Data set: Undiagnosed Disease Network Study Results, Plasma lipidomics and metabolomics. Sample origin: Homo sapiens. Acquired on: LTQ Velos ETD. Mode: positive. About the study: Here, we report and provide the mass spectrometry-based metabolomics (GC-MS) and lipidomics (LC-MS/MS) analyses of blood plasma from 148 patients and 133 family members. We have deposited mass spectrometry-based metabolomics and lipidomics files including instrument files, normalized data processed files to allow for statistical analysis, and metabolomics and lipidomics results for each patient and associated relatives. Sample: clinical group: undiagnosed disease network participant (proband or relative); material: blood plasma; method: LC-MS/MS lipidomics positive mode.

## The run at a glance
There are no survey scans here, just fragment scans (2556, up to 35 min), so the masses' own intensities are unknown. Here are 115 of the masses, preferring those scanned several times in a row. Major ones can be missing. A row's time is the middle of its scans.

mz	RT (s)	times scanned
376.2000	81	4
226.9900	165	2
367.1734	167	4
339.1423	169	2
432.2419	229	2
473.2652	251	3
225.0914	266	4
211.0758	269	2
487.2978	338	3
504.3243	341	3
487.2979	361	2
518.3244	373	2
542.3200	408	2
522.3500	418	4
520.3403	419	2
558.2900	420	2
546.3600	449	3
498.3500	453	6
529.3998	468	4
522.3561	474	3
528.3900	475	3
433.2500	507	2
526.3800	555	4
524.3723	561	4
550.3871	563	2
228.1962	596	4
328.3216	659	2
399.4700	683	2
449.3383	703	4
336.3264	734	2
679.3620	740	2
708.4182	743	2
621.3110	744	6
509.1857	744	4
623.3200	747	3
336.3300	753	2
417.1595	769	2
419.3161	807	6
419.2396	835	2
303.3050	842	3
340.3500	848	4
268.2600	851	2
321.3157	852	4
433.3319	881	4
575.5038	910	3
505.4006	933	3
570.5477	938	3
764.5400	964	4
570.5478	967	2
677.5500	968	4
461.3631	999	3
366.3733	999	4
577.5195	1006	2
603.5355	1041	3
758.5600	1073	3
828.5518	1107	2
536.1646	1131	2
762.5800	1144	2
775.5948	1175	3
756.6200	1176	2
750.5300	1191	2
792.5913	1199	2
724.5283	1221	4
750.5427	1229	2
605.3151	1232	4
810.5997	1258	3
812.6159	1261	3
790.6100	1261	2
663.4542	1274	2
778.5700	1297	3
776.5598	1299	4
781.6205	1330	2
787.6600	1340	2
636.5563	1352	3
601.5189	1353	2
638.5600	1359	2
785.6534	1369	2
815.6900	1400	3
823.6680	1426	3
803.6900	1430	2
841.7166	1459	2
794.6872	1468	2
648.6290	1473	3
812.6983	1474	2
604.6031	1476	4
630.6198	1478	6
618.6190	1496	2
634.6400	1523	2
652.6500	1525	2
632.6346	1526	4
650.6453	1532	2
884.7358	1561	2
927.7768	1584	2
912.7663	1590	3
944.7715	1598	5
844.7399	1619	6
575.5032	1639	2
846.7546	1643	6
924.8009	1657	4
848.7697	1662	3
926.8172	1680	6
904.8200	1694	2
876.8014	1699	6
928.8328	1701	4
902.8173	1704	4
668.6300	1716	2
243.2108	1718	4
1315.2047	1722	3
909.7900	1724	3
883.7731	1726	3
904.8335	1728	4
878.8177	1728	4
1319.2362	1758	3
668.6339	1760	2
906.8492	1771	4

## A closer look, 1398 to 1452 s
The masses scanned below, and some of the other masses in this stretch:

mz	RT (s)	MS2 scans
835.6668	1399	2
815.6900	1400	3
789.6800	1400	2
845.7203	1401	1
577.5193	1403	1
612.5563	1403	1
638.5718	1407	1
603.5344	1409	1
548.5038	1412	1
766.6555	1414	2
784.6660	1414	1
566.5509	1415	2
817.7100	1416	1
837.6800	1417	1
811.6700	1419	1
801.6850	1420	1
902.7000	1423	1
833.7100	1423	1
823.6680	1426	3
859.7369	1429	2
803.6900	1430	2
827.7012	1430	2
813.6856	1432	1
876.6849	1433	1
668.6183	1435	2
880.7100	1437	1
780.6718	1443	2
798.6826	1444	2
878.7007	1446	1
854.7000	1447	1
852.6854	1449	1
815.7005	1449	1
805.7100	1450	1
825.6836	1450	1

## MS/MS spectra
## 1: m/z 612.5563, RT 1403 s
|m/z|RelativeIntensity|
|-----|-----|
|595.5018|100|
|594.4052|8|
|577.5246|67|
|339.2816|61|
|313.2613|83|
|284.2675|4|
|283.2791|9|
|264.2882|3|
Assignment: Composition C37H74NO5+; not identified further.

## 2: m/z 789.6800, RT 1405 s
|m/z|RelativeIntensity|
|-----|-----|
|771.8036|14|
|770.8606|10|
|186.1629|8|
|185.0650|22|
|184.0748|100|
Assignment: Level 3: SM 40:0;O2 | C45H93N2O6P | [M+H]+.
Annotated peaks:
  184.0748 C5H15NO4P+

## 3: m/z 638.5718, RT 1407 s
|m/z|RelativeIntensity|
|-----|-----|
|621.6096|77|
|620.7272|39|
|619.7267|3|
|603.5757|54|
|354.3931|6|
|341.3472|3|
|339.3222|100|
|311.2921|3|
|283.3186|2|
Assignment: Composition C39H76NO5+; not identified further. A better scan would help confirm this. Some main peaks are unassigned, so the spectrum may be mixed.

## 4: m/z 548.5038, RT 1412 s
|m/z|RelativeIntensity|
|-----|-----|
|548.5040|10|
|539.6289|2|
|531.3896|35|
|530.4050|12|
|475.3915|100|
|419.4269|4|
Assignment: Composition C35H66NO3+; not identified further. A better scan would help confirm this. Some main peaks are unassigned, so the spectrum may be mixed.

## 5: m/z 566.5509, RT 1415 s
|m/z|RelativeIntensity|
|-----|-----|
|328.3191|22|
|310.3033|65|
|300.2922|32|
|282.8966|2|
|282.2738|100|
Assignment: Composition C36H72NO3+; not identified further. A better scan would help confirm this. Some main peaks are unassigned, so the spectrum may be mixed.

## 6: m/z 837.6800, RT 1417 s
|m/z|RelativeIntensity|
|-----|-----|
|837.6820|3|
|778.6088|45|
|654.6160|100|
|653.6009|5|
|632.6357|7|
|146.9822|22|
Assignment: Likely the lipid SM 42:1;O2 (C47H95N2O6P, [M+Na]+). Estimated probability 0.83.
Annotated peaks:
  146.9822 C2H5NaO4P+
  778.6088 C44H86NNaO6P+ loss of C3H9N
  837.6820 C47H95N2NaO6P+ precursor

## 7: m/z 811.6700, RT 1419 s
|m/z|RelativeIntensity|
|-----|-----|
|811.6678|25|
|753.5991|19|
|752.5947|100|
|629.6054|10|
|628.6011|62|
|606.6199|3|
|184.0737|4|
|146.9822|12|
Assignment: Likely the lipid SM 40:0;O2 (C45H93N2O6P, [M+Na]+). Estimated probability 0.75.
Annotated peaks:
  146.9822 C2H5NaO4P+
  752.5947 C42H84NNaO6P+ loss of C3H9N
  811.6678 C45H93N2NaO6P+ precursor

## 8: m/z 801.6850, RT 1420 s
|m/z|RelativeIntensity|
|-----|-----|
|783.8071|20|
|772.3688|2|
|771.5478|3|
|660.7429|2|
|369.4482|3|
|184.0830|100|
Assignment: Best ion formula, uncertain: C46H94N2O6P+. This ion alone may not settle the call.

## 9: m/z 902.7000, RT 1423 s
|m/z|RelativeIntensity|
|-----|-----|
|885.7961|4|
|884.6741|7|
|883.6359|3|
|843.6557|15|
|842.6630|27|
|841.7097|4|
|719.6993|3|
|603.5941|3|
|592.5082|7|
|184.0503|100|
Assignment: Likely the lipid PC O-46:7 (C54H96NO7P, [M+H]+). A better scan would help confirm this. Estimated probability 0.71.
Annotated peaks:
  843.6557 C51H90NO6P+•

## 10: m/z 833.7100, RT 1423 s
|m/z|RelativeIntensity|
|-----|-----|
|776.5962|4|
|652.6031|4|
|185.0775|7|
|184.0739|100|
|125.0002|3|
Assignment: Ion C47H98N2O7P+, likely [M+H]+ of C47H97N2O7P; structure open. Estimated probability 0.89.
Annotated peaks:
  184.0739 C5H15NO4P+

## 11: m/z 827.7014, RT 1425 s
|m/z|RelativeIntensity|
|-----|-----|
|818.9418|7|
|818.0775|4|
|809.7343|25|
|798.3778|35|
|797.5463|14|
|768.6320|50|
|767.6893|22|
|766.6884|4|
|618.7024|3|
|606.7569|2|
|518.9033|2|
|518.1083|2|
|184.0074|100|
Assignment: Tentatively the lipid SM 43:2;O2 (C48H95N2O6P, [M+H]+). A better scan would help confirm this. Estimated probability 0.68.
Annotated peaks:
  768.6320 C45H87NO6P+ loss of C3H9N

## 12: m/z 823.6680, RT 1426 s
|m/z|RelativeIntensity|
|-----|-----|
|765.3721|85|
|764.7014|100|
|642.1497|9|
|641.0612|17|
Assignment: Composition C46H93N2NaO6P+; not identified further. A better scan would help confirm this. Some main peaks are unassigned, so the spectrum may be mixed.

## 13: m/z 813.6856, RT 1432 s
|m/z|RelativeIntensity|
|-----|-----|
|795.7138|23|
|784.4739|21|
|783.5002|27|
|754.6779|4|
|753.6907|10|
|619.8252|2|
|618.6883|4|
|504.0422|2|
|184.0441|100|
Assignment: Likely the lipid SM 42:2;O2 (C47H93N2O6P, [M+H]+). A better scan would help confirm this. Estimated probability 0.75.
Annotated peaks:
  618.6883 C43H88N+ loss of C4H6NO6P

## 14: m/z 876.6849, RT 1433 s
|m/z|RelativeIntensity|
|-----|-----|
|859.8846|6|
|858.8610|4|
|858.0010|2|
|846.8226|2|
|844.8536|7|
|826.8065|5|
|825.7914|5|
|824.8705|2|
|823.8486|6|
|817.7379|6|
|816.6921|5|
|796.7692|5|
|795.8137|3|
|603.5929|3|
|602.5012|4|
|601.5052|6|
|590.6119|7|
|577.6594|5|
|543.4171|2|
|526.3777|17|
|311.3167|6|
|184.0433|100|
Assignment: Best ion formula, uncertain: C52H95NO7P+. A better scan would help confirm this. Estimated probability 0.78.

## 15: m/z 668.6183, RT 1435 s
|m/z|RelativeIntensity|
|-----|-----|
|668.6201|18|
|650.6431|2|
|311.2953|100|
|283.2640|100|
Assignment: Best ion formula, uncertain: C41H82NO5+.
Annotated peaks:
  283.2640 C18H35O2+
  311.2953 C20H39O2+
  668.6201 C41H82NO5+ precursor

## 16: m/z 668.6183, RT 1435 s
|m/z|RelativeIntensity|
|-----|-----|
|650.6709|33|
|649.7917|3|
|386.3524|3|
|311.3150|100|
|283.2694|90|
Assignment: Best ion formula, uncertain: C41H82NO5+. A better scan would help confirm this. Some main peaks are unassigned, so the spectrum may be mixed.

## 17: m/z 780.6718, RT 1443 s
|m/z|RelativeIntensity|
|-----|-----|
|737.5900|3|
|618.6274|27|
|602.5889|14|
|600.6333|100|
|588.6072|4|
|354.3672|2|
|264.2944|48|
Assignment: Composition C47H90NO7+; not identified further. A better scan would help confirm this.

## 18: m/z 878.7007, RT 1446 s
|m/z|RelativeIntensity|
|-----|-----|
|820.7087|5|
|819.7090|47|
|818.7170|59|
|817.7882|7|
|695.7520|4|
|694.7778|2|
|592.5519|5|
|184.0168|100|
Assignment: Tentatively the lipid PC O-44:5 (C52H96NO7P, [M+H]+). A better scan would help confirm this. Estimated probability 0.68.
Annotated peaks:
  184.0168 C7H7NO3P+

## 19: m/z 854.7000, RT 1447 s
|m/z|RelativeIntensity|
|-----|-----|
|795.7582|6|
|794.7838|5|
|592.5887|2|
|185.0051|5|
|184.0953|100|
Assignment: Best ion formula, uncertain: C50H97NO7P+. A better scan would help confirm this.

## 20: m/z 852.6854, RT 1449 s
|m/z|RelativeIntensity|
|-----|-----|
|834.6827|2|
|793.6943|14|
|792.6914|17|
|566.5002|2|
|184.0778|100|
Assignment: Best ion formula, uncertain: C50H95NO7P+. A better scan would help confirm this.

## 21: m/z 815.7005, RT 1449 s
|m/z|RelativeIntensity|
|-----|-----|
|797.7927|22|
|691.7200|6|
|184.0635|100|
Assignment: Best ion formula, uncertain: C47H96N2O6P+.

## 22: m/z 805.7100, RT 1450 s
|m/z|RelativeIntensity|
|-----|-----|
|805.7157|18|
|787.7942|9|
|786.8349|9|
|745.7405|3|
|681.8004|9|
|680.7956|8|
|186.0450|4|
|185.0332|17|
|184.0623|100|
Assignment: Best ion formula, uncertain: C46H96N2O6P+. What was isolated is the M+2 isotope of that ion.

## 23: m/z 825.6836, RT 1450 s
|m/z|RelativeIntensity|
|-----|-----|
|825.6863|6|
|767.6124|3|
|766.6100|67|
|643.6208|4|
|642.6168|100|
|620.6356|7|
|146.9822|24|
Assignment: Tentatively the lipid SM 41:0;O2 (C46H95N2O6P, [M+Na]+). Estimated probability 0.64.
Annotated peaks:
  146.9822 C2H5NaO4P+
  620.6356 C41H82NO2+
  766.6100 C43H86NNaO6P+ loss of C3H9N
  825.6863 C46H95N2NaO6P+ precursor

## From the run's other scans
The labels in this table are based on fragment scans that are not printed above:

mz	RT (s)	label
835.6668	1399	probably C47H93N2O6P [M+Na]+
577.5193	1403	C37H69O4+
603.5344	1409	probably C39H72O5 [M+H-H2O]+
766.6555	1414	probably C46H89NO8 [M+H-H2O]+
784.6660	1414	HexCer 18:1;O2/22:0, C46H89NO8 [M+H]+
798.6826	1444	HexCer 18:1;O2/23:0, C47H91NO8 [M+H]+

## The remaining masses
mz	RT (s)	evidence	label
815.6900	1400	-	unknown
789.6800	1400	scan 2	SM 40:0;O2, C45H93N2O6P [M+H]+
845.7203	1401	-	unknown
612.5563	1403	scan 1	probably C37H74NO5+
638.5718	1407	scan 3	probably C39H76NO5+ (the spectrum may be mixed)
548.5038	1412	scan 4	probably C35H66NO3+ (the spectrum may be mixed)
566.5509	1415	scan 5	probably C36H72NO3+ (the spectrum may be mixed)
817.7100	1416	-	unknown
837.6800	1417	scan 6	likely SM 42:1;O2, C47H95N2O6P [M+Na]+
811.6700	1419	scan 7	likely SM 40:0;O2, C45H93N2O6P [M+Na]+
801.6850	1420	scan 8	tentatively C46H94N2O6P+
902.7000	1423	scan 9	likely PC O-46:7, C54H96NO7P [M+H]+
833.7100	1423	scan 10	probably C47H97N2O7P [M+H]+
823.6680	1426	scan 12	probably C46H93N2NaO6P+ (the spectrum may be mixed)
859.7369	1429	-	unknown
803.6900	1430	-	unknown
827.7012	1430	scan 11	tentatively SM 43:2;O2, C48H95N2O6P [M+H]+
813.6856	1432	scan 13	likely SM 42:2;O2, C47H93N2O6P [M+H]+
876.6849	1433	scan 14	tentatively C52H95NO7P+
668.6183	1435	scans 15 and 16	tentatively C41H82NO5+
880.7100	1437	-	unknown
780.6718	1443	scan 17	probably C47H90NO7+
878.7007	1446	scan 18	tentatively PC O-44:5, C52H96NO7P [M+H]+
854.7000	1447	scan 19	tentatively C50H97NO7P+
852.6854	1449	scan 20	tentatively C50H95NO7P+
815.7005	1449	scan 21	tentatively C47H96N2O6P+
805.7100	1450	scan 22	perhaps an isotope peak of C46H96N2O6P+
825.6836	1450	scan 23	tentatively SM 41:0;O2, C46H95N2O6P [M+Na]+